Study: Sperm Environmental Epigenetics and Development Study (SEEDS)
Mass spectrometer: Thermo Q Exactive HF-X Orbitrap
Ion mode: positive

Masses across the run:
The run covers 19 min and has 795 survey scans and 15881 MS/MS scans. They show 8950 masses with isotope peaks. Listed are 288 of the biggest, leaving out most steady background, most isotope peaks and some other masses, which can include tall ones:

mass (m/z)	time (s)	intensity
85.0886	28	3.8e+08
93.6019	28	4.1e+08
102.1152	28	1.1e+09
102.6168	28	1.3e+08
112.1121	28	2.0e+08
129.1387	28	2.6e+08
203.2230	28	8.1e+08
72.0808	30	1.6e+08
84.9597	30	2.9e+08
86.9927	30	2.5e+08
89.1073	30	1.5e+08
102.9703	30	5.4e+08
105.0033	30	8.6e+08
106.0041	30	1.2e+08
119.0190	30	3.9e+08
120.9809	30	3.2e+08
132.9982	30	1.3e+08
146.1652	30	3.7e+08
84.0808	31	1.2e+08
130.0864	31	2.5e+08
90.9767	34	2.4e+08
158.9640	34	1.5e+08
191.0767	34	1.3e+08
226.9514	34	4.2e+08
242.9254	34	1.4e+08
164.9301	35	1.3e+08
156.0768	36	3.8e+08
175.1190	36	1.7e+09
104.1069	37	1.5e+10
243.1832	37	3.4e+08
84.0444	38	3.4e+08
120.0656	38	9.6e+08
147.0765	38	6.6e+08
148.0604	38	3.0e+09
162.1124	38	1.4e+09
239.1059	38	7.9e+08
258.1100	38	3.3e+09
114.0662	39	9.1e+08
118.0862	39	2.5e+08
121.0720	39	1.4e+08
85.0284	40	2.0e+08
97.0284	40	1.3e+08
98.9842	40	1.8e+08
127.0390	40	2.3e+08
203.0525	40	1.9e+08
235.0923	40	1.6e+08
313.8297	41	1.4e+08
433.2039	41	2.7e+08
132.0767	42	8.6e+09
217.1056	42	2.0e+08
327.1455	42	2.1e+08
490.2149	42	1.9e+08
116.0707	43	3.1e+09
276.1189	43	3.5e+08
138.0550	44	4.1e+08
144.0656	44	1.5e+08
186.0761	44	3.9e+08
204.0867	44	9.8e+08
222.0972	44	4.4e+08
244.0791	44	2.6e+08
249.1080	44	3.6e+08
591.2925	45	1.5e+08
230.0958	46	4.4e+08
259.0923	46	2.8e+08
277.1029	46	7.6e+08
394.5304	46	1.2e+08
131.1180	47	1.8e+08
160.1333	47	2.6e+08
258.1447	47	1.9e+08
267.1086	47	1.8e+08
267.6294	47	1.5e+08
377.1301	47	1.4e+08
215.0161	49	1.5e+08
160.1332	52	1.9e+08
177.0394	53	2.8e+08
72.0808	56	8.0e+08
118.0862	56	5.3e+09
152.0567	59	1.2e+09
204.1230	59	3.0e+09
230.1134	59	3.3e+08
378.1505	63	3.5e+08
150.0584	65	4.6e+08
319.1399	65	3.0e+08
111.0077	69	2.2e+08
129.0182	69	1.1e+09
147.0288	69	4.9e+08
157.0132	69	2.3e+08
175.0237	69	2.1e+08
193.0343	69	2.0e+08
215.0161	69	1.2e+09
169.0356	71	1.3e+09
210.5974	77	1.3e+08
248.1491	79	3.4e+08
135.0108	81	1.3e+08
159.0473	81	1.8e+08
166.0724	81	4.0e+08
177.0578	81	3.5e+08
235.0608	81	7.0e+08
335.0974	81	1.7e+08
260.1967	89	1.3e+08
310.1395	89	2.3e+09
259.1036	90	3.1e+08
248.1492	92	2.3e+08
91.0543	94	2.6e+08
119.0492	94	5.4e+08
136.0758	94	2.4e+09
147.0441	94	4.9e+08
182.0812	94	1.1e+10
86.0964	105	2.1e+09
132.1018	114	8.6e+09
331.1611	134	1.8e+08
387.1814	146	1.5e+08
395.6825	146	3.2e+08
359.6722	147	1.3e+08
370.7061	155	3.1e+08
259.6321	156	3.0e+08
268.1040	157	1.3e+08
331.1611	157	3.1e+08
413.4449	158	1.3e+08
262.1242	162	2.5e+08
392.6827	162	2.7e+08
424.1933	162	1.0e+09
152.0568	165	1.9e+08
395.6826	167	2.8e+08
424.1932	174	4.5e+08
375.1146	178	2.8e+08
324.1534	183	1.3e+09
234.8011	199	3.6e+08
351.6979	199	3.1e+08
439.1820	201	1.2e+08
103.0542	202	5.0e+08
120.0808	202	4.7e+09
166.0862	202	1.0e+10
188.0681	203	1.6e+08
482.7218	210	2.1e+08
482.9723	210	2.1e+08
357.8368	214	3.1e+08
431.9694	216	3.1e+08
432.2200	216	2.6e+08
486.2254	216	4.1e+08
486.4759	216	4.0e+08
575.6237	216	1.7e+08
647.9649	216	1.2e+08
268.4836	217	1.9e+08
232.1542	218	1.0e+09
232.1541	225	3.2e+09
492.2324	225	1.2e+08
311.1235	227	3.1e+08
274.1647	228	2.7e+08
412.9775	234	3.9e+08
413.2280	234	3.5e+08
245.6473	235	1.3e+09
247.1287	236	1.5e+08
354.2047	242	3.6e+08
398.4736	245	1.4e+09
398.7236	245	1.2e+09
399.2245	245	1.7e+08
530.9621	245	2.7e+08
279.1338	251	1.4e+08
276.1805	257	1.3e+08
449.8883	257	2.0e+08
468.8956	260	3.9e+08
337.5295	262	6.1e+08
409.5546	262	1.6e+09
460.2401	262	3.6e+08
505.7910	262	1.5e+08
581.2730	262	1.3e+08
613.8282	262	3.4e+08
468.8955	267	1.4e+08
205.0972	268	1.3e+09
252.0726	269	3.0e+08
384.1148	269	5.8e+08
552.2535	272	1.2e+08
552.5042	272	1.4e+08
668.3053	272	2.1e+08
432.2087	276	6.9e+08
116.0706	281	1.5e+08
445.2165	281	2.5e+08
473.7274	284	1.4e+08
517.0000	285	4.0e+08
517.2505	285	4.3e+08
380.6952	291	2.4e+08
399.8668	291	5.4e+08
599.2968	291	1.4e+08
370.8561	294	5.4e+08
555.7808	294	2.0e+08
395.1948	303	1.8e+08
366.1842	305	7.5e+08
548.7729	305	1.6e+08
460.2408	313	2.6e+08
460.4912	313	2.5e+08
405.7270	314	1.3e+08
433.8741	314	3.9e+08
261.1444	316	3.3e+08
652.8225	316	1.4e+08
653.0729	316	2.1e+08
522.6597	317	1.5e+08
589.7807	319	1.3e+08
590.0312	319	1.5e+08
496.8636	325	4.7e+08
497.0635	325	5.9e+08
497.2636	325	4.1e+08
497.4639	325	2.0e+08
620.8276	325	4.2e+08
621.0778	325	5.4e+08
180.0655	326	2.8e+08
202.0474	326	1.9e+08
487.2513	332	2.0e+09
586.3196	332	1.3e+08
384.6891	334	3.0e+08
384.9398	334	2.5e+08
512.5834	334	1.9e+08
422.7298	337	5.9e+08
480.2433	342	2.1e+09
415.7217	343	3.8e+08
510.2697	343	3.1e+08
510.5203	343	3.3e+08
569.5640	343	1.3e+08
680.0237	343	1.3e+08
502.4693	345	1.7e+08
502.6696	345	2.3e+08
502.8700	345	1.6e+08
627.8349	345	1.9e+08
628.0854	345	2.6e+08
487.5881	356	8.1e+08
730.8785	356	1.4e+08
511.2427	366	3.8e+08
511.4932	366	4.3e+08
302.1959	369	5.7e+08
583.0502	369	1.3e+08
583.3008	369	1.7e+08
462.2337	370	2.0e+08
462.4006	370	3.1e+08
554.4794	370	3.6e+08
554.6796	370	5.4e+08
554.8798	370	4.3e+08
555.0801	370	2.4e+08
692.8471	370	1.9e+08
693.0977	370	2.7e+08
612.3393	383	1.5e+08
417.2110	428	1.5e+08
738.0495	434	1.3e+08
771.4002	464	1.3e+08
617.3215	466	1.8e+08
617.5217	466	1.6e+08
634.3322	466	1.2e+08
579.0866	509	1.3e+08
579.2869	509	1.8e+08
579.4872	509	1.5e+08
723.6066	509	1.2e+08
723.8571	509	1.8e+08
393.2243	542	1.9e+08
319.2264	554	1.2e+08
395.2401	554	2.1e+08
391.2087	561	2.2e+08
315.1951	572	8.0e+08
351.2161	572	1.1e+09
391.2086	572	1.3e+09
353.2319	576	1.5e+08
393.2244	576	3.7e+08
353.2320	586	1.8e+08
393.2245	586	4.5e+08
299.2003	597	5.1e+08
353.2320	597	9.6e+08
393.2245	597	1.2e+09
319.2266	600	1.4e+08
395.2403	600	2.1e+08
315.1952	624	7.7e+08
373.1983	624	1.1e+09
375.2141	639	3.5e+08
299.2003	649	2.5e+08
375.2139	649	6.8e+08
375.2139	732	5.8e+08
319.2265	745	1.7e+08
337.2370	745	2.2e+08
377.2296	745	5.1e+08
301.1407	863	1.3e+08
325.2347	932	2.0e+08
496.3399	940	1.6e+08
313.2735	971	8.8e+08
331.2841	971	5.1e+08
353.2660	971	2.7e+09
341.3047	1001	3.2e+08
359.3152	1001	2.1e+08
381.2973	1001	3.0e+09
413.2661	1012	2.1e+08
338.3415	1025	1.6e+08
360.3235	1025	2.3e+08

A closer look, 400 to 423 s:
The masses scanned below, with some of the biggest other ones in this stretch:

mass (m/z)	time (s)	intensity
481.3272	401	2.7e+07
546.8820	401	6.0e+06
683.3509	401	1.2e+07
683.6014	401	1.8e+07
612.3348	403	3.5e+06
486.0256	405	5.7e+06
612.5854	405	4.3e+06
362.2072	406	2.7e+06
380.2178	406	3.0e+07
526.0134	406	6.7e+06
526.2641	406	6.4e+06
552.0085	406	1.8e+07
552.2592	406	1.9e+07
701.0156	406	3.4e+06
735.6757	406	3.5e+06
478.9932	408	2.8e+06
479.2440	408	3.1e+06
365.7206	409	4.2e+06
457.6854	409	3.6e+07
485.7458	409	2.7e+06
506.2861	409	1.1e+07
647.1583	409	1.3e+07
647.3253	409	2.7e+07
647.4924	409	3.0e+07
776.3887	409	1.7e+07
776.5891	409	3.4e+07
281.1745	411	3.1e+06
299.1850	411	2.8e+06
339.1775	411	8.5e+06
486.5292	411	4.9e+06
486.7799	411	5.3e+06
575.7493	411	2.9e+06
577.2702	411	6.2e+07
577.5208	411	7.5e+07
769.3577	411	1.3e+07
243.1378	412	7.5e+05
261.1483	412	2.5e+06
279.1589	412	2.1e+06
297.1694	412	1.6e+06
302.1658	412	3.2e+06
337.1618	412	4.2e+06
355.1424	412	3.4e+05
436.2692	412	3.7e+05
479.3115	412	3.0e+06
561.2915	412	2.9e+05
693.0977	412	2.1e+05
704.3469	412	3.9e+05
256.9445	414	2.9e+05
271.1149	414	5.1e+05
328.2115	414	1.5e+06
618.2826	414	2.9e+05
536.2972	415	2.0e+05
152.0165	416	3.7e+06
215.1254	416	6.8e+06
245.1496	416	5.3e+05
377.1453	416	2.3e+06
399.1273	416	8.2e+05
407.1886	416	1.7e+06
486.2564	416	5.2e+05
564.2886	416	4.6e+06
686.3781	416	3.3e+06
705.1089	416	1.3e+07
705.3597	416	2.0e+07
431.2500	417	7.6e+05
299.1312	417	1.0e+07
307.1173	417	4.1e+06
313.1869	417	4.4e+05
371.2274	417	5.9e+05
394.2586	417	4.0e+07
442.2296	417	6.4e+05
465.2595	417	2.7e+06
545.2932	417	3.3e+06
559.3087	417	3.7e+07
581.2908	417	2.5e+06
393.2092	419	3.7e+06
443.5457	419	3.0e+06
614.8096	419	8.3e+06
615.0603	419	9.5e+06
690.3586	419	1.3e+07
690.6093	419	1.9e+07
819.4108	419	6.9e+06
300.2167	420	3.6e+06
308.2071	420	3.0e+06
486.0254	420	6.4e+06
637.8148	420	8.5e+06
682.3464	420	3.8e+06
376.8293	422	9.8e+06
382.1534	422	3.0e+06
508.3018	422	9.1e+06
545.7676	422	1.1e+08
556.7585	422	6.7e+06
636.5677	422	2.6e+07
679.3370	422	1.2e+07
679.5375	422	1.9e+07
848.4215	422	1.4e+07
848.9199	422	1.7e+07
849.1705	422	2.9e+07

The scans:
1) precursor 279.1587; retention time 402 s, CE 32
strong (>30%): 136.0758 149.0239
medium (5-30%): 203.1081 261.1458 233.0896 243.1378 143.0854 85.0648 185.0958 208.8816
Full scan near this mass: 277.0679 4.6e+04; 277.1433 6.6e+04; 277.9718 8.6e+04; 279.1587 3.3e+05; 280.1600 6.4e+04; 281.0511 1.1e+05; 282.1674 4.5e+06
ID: Likely formula C16H22O4 ([M+H]+, ion C16H23O4+). Some main peaks are unassigned, so the spectrum may be mixed.

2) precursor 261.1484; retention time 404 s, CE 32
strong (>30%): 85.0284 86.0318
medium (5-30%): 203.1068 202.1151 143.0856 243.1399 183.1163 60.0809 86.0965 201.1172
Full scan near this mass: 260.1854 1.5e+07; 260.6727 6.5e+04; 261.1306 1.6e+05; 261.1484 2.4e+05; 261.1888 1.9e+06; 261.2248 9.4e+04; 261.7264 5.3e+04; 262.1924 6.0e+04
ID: Appears at about the same time as scan 1, and together they fit one molecule, C16H22O4, as [M+H]+ there and [M+H-H2O]+ here. The ion is then C16H21O3+.
Peak assignments:
85.0284 C4H5O2+
143.0856 C11H11+
183.1163 C14H15+ loss of C2H6O3
203.1068 C13H15O2+ loss of C3H6O

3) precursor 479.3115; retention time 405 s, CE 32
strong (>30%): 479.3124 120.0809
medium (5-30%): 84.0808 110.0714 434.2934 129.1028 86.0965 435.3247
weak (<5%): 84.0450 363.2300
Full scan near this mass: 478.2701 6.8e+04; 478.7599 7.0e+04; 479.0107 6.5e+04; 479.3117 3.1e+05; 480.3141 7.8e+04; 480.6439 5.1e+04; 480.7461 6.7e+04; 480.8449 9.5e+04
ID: The ion is C26H43N2O6+. This scan alone may not settle the call. (p = 0.94).
Peak assignments:
84.0450 C4H6NO+
84.0808 C5H10N+
86.0965 C5H12N+
120.0809 C8H10N+
129.1028 C6H13N2O+
479.3124 C26H43N2O6+ (precursor)

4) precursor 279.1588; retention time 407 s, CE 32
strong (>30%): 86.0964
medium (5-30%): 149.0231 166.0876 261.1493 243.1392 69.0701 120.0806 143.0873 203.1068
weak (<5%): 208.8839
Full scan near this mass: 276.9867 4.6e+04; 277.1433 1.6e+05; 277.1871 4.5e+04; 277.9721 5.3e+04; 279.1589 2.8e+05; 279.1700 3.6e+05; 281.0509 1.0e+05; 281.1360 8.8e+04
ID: Low-mass fragments fit 120.0806 C8H10N+, 86.0964 C5H12N+, 69.0701 C5H9+. Often a marker: 86.0964 (leucine or isoleucine immonium); isomers are possible. No confident formula. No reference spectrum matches. The spectrum may be mixed.

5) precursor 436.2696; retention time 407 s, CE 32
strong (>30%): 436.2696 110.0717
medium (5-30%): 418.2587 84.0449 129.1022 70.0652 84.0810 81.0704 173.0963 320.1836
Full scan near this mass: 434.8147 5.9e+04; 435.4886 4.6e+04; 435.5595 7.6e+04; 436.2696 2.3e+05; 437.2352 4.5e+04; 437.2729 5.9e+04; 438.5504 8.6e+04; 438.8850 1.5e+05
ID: Tentative composition C24H38NO6+.

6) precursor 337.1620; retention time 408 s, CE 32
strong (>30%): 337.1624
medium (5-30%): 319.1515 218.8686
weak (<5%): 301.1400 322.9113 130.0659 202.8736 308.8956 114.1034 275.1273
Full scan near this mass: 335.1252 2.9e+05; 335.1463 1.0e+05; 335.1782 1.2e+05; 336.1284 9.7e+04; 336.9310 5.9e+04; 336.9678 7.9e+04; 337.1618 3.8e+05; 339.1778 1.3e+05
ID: Likely formula C16H26O6 ([M+Na]+, ion C16H26NaO6+).

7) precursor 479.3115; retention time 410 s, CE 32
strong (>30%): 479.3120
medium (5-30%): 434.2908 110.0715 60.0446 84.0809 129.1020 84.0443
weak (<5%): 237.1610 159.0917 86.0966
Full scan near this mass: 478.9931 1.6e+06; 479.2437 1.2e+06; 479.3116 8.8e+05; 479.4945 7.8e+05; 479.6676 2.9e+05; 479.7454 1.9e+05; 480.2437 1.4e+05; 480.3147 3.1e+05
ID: The ion is C26H43N2O6+. This scan alone may not settle the call. (p = 0.91) The spectrum may be mixed.
Peak assignments:
60.0446 C2H6NO+
84.0443 C4H6NO+
84.0809 C5H10N+
86.0966 C5H12N+
129.1020 C6H13N2O+
159.0917 C10H11N2+
434.2908 C25H40NO5+ loss of CH3NO
479.3120 C26H43N2O6+ (precursor)

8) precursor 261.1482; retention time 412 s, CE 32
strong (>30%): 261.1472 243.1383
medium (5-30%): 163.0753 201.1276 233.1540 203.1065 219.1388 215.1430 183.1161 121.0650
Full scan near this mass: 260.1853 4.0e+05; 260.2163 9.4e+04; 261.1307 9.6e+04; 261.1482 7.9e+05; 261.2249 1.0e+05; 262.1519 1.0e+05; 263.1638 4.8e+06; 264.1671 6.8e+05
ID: Appears at about the same time as scan 1, and the two masses fit one molecule, C16H22O4, as [M+H]+ there and [M+H-H2O]+ here. The ion is then C16H21O3+.
Peak assignments:
121.0650 C8H9O+
163.0753 C10H11O2+ loss of C6H10O
183.1161 C14H15+ loss of C2H6O3
201.1276 C14H17O+ loss of C2H4O2
203.1065 C13H15O2+ loss of C3H6O
215.1430 C15H19O+ loss of CH2O2
219.1388 C14H19O2+ loss of C2H2O
233.1540 C15H21O2+ loss of CO
243.1383 C16H19O2+ loss of H2O
261.1472 C16H21O3+ (precursor)

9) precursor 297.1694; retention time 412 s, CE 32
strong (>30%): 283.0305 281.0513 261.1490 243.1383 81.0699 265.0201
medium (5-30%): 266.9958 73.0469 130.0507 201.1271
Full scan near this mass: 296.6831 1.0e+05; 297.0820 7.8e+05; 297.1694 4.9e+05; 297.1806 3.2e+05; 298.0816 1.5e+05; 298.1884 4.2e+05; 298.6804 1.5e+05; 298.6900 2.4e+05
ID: Probably not a sample metabolite as such: aluminium adduct ion, AlC15H28NOS+. (p = 0.75) The spectrum may be mixed.

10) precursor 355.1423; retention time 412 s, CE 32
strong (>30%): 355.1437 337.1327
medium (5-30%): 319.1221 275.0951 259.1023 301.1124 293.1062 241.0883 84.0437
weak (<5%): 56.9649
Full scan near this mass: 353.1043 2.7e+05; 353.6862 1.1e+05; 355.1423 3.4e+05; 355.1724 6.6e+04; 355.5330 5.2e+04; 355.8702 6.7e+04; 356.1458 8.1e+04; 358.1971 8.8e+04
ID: Precursor loses H2O to 337.1327, 2 H2O to 319.1221. No confident formula. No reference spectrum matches.

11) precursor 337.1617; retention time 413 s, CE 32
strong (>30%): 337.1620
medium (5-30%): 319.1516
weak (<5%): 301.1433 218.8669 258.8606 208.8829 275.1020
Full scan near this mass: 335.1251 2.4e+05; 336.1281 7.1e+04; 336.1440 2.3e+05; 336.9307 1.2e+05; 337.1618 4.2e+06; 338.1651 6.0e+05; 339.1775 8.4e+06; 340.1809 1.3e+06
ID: Likely formula C16H26O6 ([M+Na]+, ion C16H26NaO6+). (p = 0.74).
Peak assignments:
319.1516 C16H24NaO5+ loss of H2O
337.1620 C16H26NaO6+ (precursor)

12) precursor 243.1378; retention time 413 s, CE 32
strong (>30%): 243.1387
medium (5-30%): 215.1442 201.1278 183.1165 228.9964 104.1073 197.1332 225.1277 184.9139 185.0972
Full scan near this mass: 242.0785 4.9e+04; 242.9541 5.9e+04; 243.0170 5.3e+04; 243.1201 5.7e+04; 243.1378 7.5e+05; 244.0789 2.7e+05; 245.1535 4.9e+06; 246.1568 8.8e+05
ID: Comes out with scan 1, and the two masses fit one molecule, C16H22O4, as [M+H]+ there and [M+H-2H2O]+ here. The ion is then C16H19O2+.

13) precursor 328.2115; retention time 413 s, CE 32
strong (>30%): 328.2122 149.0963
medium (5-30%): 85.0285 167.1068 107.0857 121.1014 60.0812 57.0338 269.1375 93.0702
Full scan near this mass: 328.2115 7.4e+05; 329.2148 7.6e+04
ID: Fragments are those of a acylcarnitine. Mass fits CAR 10:2;O, C17H29NO5, as [M+H]+.
Peak assignments:
57.0338 C3H5O+
60.0812 C3H10N+
85.0285 C4H5O2+
93.0702 C7H9+
107.0857 C8H11+
121.1014 C9H13+
149.0963 C10H13O+
167.1068 C10H15O2+
269.1375 C14H21O5+ loss of C3H9N
328.2122 C17H30NO5+ (precursor)

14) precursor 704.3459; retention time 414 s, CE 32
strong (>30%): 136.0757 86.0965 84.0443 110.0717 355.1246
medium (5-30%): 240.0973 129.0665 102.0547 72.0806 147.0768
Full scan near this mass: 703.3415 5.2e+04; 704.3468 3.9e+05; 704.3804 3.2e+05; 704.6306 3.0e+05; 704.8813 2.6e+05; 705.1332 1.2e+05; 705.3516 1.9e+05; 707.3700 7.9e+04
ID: Likely formula C29H49N7O13 ([M+H]+, ion C29H50N7O13+). This scan alone may not settle the call. (p = 0.92) The spectrum may be mixed.
Peak assignments:
72.0806 C4H10N+
84.0443 C4H6NO+
86.0965 C5H12N+
102.0547 C4H8NO2+
110.0717 C5H8N3+
129.0665 C5H9N2O2+
136.0757 C8H10NO+
147.0768 C5H11N2O3+
240.0973 C10H14N3O4+

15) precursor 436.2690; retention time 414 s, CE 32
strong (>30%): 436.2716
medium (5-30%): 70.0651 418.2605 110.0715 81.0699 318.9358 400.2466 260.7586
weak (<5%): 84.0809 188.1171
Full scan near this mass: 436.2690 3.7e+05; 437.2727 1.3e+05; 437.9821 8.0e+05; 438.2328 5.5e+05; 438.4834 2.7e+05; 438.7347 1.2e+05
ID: Tentative composition C24H38NO6+.

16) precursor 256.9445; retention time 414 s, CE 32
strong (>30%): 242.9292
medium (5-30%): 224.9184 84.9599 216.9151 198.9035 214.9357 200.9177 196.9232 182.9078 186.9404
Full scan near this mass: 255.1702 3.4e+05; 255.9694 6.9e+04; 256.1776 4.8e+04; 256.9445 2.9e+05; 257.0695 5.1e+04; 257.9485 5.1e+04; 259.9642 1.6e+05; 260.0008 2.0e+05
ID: Likely inorganic or metal-containing ion. (p = 0.80)

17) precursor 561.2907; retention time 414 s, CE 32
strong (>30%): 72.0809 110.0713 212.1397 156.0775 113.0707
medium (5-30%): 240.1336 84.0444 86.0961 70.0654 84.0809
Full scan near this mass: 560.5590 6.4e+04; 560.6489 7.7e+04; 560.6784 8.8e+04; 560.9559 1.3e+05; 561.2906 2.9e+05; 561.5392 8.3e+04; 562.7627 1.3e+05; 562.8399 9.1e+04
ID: Low-mass fragments fit 113.0707 C5H9N2O+, 110.0713 C5H8N3+, 86.0961 C5H12N+, 84.0809 C5H10N+, 84.0444 C4H6NO+, 72.0809 C4H10N+, 70.0654 C4H8N+. Often a marker: 110.0713 (histidine immonium), 86.0961 (leucine or isoleucine immonium), 84.0809 (lysine or pipecolate immonium); isomers are possible. No confident formula. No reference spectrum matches. The spectrum may be mixed.

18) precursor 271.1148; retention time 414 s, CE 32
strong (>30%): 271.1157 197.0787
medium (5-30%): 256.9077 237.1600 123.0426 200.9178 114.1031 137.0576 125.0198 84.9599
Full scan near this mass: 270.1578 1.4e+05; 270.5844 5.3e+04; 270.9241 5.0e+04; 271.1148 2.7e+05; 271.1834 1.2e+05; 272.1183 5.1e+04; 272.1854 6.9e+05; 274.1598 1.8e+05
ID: Tentative composition C11H20NaO6+. The call may need more than this one scan.

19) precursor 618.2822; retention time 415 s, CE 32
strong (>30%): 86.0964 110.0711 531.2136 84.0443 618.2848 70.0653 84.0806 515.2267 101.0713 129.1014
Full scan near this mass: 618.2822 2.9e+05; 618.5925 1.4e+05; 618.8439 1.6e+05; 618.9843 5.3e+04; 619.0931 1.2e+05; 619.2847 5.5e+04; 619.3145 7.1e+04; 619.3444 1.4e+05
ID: Low-mass fragments fit 110.0711 C5H8N3+, 101.0713 C4H9N2O+, 86.0964 C5H12N+, 84.0806 C5H10N+, 84.0443 C4H6NO+, 70.0653 C4H8N+. Often a marker: 110.0711 (histidine immonium), 86.0964 (leucine or isoleucine immonium), 84.0806 (lysine or pipecolate immonium); isomers are possible. No confident formula. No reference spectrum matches. The spectrum may be mixed.

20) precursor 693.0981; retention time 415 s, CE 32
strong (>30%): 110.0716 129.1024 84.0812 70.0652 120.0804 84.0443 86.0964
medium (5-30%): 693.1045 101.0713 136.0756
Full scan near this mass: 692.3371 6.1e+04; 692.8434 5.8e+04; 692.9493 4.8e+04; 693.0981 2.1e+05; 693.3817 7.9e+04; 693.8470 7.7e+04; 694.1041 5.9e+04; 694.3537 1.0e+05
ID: Low-mass fragments fit 136.0756 C8H10NO+, 129.1024 C6H13N2O+, 120.0804 C8H10N+, 110.0716 C5H8N3+, 101.0713 C4H9N2O+, 86.0964 C5H12N+, 84.0812 C5H10N+, 84.0443 C4H6NO+, 70.0652 C4H8N+. Often a marker: 136.0756 (tyrosine immonium), 120.0804 (phenylalanine immonium), 110.0716 (histidine immonium); isomers are possible. No confident formula. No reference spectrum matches. The spectrum may be mixed.

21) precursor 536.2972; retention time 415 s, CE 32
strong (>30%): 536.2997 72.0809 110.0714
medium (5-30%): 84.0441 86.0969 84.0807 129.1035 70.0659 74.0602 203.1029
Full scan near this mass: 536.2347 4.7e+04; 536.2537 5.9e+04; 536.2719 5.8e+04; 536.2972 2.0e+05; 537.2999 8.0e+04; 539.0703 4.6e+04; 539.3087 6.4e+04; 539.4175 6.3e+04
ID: Low-mass fragments fit 110.0714 C5H8N3+, 86.0969 C5H12N+, 84.0807 C5H10N+, 84.0441 C4H6NO+, 74.0602 C3H8NO+, 72.0809 C4H10N+. Often a marker: 110.0714 (histidine immonium), 86.0969 (leucine or isoleucine immonium), 84.0807 (lysine or pipecolate immonium); isomers are possible. Formula candidates: C27H42N3O8+, score 0.28. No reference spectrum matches.

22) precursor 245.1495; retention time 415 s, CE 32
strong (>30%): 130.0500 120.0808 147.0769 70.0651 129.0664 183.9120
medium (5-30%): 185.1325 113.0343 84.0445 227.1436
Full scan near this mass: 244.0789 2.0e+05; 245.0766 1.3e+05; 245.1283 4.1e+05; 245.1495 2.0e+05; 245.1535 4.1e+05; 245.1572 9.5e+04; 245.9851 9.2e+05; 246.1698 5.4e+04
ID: [M+H]+ of C11H20N2O4; probably hexanoylglutamine, CCCCCC(=O)NC(CCC(N)=O)C(=O)O or a near isomer. (p = 0.70) Class: Carboxylic acids and derivatives. The spectrum may be mixed.
Peak assignments:
70.0651 C4H8N+
84.0445 C4H6NO+
113.0343 C4H5N2O2+
120.0808 C8H10N+
129.0664 C5H9N2O2+
130.0500 C5H8NO3+
147.0769 C5H11N2O3+ loss of C6H10O
Candidates for C11H20N2O4 [M+H]+, with the chance of each:
hexanoylglutamine, CCCCCC(=O)NC(CCC(N)=O)C(=O)O: 12%
none of these: 88%

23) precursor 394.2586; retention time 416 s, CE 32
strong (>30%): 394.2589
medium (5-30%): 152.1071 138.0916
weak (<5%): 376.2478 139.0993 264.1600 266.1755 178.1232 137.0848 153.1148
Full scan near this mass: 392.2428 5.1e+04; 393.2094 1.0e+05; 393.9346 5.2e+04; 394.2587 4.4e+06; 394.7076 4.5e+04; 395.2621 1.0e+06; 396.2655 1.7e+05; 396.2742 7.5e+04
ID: The ion is C22H36NO5+. (p = 0.99).
Peak assignments:
138.0916 C8H12NO+
152.1071 C9H14NO+
178.1232 C11H16NO+
264.1600 C15H22NO3+
266.1755 C15H24NO3+
376.2478 C22H34NO4+ loss of H2O
394.2589 C22H36NO5+ (precursor)

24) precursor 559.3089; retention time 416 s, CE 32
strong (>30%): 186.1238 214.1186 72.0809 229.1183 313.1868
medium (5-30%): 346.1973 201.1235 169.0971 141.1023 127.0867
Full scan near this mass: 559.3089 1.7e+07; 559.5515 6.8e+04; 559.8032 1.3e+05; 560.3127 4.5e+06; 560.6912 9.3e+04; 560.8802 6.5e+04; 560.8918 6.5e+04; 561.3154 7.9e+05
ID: Likely formula C24H42N6O9 ([M+H]+, ion C24H43N6O9+). (p = 1.00). Class: Carboxylic acids and derivatives.
Peak assignments:
72.0809 C4H10N+
127.0867 C6H11N2O+
141.1023 C7H13N2O+
169.0971 C8H13N2O2+
186.1238 C8H16N3O2+
201.1235 C9H17N2O3+
214.1186 C9H16N3O3+
229.1183 C10H17N2O4+
346.1973 C15H28N3O6+
Candidates for C24H42N6O9 [M+H]+, with the chance of each:
CC(C)C(NC(=O)C(CCC(=O)O)NC(=O)C(NC(=O)C(NC(=O)C(N)CC(N)=O)C(C)C)C(C)C)C(=O)O (in silico): 15%
none of these: 85%

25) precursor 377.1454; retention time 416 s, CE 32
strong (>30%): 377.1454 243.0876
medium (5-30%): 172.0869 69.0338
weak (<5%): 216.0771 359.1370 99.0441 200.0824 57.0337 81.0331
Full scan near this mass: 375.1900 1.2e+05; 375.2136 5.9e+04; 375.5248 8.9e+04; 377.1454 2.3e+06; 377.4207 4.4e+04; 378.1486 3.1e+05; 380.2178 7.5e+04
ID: [M+H]+ of Riboflavin (C17H20N4O6); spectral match. Cc1cc2nc3c(=O)[nH]c(=O)nc-3n(CC(O)C(O)C(O)CO)c2cc1C. (Organoheterocyclic compounds / Pteridines and derivatives).
Peak assignments:
57.0337 C3H5O+
69.0338 C4H5O+
81.0331 C5H5O+
99.0441 C5H7O2+
172.0869 C10H10N3+
200.0824 C11H10N3O+
216.0771 C11H10N3O2+
243.0876 C12H11N4O2+
377.1454 C17H21N4O6+ (precursor)

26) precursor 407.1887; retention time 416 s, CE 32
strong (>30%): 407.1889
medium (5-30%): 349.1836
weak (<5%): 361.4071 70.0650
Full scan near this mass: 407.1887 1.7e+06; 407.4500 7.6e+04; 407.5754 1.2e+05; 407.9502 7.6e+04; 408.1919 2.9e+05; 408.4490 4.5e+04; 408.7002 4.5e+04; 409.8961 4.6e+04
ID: The ion is C16H32NaO10+. This scan alone may not settle the call. (p = 0.93).
Peak assignments:
349.1836 C14H30NaO8+ loss of C2H2O2
407.1889 C16H32NaO10+ (precursor)

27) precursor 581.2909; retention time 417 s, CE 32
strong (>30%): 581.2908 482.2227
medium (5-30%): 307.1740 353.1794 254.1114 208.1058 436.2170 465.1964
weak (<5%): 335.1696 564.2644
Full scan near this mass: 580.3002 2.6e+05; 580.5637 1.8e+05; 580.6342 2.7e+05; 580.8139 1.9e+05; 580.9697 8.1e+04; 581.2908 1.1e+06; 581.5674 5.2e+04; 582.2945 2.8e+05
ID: Elutes with scan 24, and the two masses fit one molecule, C24H42N6O9, as [M+H]+ there and [M+Na]+ here. So this ion is probably C24H42N6NaO9+.
Peak assignments:
208.1058 C8H15N3NaO2+
254.1114 C9H17N3NaO4+
307.1740 C13H24N4NaO3+
436.2170 C18H31N5NaO6+
465.1964 C19H30N4NaO8+
482.2227 C19H33N5NaO8+ loss of C5H9NO
564.2644 C24H39N5NaO9+ loss of NH3
581.2908 C24H42N6NaO9+ (precursor)
Candidates for C24H42N6O9 [M+Na]+, with the chance of each:
CC(C)C(NC(=O)C(CCC(=O)O)NC(=O)C(NC(=O)C(NC(=O)C(N)CC(N)=O)C(C)C)C(C)C)C(=O)O (in silico): 18%
none of these: 82%

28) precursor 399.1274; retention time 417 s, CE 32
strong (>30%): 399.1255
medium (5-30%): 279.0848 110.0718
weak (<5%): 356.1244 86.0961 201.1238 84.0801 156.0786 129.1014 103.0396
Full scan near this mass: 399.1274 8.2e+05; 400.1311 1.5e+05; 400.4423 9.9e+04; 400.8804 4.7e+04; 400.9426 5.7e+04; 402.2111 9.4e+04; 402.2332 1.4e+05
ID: Elutes with scan 25, and together they fit one molecule, C17H20N4O6, as [M+H]+ there and [M+Na]+ here. [M+Na]+ of C17H20N4O6; best candidate, uncertain: Riboflavin, Cc1cc2nc3c(=O)[nH]c(=O)nc-3n(CC(O)C(O)C(O)CO)c2cc1C. This scan alone may not settle the call. (p = 0.63).
Peak assignments:
84.0801 C5H10N+
86.0961 C5H12N+
103.0396 C4H7O3+
110.0718 C5H8N3+
129.1014 C6H13N2O+
156.0786 C9H11NNa+
201.1238 C9H17N2O3+
399.1255 C17H20N4NaO6+ (precursor)
Candidates for C17H20N4O6 [M+Na]+, with the chance of each:
Riboflavin, Cc1cc2nc3c(=O)[nH]c(=O)nc-3n(CC(O)C(O)C(O)CO)c2cc1C: 63%
Cc1cc2nc(-c3nnco3)c(=O)n(CC(O)C(O)C(O)CO)c2cc1C: 10%
Cc1cc(CC(O)C(O)C(O)CO)c2nc3[nH]c(=O)[nH]c(=O)c3nc2c1C: 9%
none of these: 18%

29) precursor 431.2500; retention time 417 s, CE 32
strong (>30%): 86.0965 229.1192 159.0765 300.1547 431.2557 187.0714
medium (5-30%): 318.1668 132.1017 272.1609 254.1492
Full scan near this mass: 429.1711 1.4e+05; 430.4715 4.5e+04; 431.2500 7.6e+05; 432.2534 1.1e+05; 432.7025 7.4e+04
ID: Likely formula C19H34N4O7 ([M+H]+, ion C19H35N4O7+). (p = 1.00).
Peak assignments:
86.0965 C5H12N+
132.1017 C6H14NO2+
159.0765 C6H11N2O3+
187.0714 C7H11N2O4+
229.1192 C10H17N2O4+
254.1492 C12H20N3O3+
272.1609 C12H22N3O4+
300.1547 C13H22N3O5+
318.1668 C13H24N3O6+

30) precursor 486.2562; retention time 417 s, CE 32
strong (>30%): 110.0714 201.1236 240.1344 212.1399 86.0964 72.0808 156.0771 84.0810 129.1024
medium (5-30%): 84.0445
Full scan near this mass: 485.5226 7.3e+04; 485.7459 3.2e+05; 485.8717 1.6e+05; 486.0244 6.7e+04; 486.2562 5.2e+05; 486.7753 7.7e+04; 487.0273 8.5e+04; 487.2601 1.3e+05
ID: Tentative composition C21H36N5O8+. The call may need more than this one scan. (p = 0.76) The spectrum may be mixed.
Peak assignments:
72.0808 C4H10N+
84.0445 C4H6NO+
84.0810 C5H10N+
86.0964 C5H12N+
110.0714 C5H8N3+
129.1024 C6H13N2O+
156.0771 C6H10N3O2+
201.1236 C9H17N2O3+
212.1399 C10H18N3O2+
240.1344 C11H18N3O3+

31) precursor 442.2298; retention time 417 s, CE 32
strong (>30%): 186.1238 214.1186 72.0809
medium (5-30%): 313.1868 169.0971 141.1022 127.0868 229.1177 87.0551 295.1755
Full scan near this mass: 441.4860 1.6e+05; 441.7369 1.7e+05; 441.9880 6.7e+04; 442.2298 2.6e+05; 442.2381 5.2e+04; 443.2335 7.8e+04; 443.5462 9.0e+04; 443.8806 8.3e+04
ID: Tentative composition C19H32N5O7+. (p = 0.78) The spectrum may be mixed.
Peak assignments:
72.0809 C4H10N+
87.0551 C3H7N2O+
127.0868 C6H11N2O+
141.1022 C7H13N2O+
169.0971 C8H13N2O2+
186.1238 C8H16N3O2+
214.1186 C9H16N3O3+
229.1177 C10H17N2O4+
295.1755 C13H27O7+
313.1868 C14H25N4O4+

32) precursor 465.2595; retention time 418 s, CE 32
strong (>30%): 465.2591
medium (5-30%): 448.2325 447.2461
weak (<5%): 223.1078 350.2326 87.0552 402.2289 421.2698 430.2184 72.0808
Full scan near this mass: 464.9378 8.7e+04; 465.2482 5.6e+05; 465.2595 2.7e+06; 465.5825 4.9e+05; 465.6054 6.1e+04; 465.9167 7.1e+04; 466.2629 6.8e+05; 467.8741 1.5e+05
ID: The ion is C24H37N2O7+. (p = 0.99).
Peak assignments:
72.0808 C4H10N+
87.0552 C3H7N2O+
223.1078 C11H15N2O3+
350.2326 C20H32NO4+
402.2289 C23H32NO5+ loss of CH5NO2
421.2698 C23H37N2O5+ loss of CO2
448.2325 C24H34NO7+ loss of NH3
465.2591 C24H37N2O7+ (precursor)

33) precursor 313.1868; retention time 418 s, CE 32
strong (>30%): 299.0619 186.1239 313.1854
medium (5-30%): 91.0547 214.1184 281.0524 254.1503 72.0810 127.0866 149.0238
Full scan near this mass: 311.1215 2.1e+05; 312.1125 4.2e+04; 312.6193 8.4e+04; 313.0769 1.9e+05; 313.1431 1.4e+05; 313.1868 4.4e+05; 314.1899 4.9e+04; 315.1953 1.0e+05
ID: Appears at about the same time as scan 24, which has this ion among its fragments, so it may be a piece formed before the scan. Without that clue: Low-mass fragments fit 127.0866 C6H11N2O+, 91.0547 C7H7+, 72.0810 C4H10N+. Often a marker: 91.0547 (benzyl or tropylium); isomers are possible. No confident formula. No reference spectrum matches. The spectrum may be mixed.

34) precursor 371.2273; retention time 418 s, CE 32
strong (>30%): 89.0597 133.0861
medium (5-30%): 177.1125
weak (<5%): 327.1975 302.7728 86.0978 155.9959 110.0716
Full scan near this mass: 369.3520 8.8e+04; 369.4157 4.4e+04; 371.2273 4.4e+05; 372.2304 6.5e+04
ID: The ion is C16H35O9+. (p = 0.99).
Peak assignments:
89.0597 C4H9O2+
133.0861 C6H13O3+
177.1125 C8H17O4+

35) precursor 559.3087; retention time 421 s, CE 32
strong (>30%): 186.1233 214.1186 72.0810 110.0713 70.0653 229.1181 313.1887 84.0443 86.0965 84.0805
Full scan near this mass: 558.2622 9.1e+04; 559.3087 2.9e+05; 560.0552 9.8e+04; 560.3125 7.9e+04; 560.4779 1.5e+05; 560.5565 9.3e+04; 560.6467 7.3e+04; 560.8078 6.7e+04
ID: Likely formula C24H42N6O9 ([M+H]+, ion C24H43N6O9+). (p = 0.92). Class: Carboxylic acids and derivatives. This scan alone may not settle the call.
Peak assignments:
70.0653 C4H8N+
72.0810 C4H10N+
84.0443 C4H6NO+
84.0805 C5H10N+
86.0965 C5H12N+
110.0713 C5H8N3+
186.1233 C8H16N3O2+
214.1186 C9H16N3O3+
229.1181 C10H17N2O4+
313.1887 C16H27NO5+•
Candidates for C24H42N6O9 [M+H]+, with the chance of each:
CC(C)C(NC(=O)C(CCC(=O)O)NC(=O)C(NC(=O)C(NC(=O)C(N)CC(N)=O)C(C)C)C(C)C)C(=O)O (in silico): 14%
none of these: 86%

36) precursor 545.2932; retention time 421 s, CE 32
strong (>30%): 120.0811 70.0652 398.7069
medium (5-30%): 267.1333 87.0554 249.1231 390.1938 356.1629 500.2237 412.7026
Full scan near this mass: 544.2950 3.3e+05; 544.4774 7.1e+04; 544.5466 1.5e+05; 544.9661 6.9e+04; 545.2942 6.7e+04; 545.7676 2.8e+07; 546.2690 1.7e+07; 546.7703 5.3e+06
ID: Low-mass fragments fit 120.0811 C8H10N+, 87.0554 C3H7N2O+, 70.0652 C4H8N+. Often a marker: 120.0811 (phenylalanine immonium), 70.0652 (proline immonium); isomers are possible. No confident formula. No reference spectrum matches. The spectrum may be mixed.

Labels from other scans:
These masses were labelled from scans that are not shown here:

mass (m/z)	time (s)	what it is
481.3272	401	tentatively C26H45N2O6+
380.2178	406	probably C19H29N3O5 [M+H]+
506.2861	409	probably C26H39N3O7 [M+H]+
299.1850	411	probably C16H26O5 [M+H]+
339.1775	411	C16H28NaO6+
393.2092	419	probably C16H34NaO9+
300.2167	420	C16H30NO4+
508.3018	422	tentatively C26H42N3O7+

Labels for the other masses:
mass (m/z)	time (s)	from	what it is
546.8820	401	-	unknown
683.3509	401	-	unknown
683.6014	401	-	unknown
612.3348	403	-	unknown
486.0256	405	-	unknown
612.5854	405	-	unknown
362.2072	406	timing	probably [M+H-H2O]+ of the molecule that gives 380.2178 (C19H29N3O5)
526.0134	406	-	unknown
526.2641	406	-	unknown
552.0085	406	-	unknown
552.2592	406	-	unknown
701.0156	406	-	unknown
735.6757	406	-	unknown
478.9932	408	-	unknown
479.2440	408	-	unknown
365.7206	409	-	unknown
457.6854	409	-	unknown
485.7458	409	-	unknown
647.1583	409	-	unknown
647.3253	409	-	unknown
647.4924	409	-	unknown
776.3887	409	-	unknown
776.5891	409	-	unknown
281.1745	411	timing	probably [M+H-H2O]+ of the molecule that gives 299.1850 (C16H26O5)
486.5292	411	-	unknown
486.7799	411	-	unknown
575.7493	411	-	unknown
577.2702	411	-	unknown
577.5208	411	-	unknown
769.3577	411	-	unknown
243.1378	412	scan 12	probably C16H19O2+
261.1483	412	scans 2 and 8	tentatively C16H21O3+ (the spectrum may be mixed)
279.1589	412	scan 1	probably C16H22O4 [M+H]+ (the spectrum may be mixed)
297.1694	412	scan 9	probably an aluminium adduct ion
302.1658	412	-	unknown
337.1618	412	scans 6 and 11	probably C16H26O6 [M+Na]+
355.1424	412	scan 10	unknown
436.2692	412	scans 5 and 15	tentatively C24H38NO6+
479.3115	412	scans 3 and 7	probably C26H43N2O6+
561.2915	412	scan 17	unknown
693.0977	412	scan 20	unknown
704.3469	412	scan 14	probably C29H49N7O13 [M+H]+ (the spectrum may be mixed)
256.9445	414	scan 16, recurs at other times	probably an inorganic or metal-containing ion (perhaps background, or a peak's tail)
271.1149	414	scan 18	tentatively C11H20NaO6+
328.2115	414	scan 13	CAR 10:2;O, C17H29NO5 [M+H]+
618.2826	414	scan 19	unknown
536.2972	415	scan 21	unknown
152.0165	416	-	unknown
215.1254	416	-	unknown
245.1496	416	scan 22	likely hexanoylglutamine or an isomer, C11H20N2O4 [M+H]+ (the spectrum may be mixed)
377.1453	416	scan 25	putatively Riboflavin, C17H20N4O6 [M+H]+
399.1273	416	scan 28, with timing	probably [M+Na]+ of the molecule that gives 377.1453 (putatively Riboflavin)
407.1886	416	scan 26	probably C16H32NaO10+
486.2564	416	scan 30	tentatively C21H36N5O8+ (the spectrum may be mixed)
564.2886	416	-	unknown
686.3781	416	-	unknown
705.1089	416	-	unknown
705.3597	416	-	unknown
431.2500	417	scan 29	probably C19H34N4O7 [M+H]+
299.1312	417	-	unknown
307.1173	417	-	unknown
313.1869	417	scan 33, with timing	probably an in-source fragment of the molecule that gives 559.3087 (C24H42N6O9)
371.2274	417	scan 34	C16H35O9+
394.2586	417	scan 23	C22H36NO5+
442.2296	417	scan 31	tentatively C19H32N5O7+ (the spectrum may be mixed)
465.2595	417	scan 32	C24H37N2O7+
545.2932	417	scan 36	unknown
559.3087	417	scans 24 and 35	probably C24H42N6O9 [M+H]+
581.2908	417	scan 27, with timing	probably [M+Na]+ of the molecule that gives 559.3087 (C24H42N6O9)
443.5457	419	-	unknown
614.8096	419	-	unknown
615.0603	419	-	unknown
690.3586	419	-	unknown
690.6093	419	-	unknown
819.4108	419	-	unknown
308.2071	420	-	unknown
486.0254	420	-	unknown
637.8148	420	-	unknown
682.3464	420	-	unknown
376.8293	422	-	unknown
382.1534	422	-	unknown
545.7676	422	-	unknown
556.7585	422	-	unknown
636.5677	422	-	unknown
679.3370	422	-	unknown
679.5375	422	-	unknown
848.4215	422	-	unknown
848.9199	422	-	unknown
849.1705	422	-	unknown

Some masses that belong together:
- At 406 s, 2 masses probably come from one molecule, C19H29N3O5: 380.2178 [M+H]+ and 362.2072 [M+H-H2O]+.
- At 411 s, 2 masses probably come from one molecule, C16H26O5: 299.1850 [M+H]+ and 281.1745 [M+H-H2O]+.
- At 416 s, 2 masses probably come from one molecule, putatively Riboflavin (C17H20N4O6): 377.1453 [M+H]+ and 399.1273 [M+Na]+.
- At 417 s, 3 masses probably come from one molecule, C24H42N6O9: 559.3087 [M+H]+, 581.2908 [M+Na]+ and 313.1869 fragment.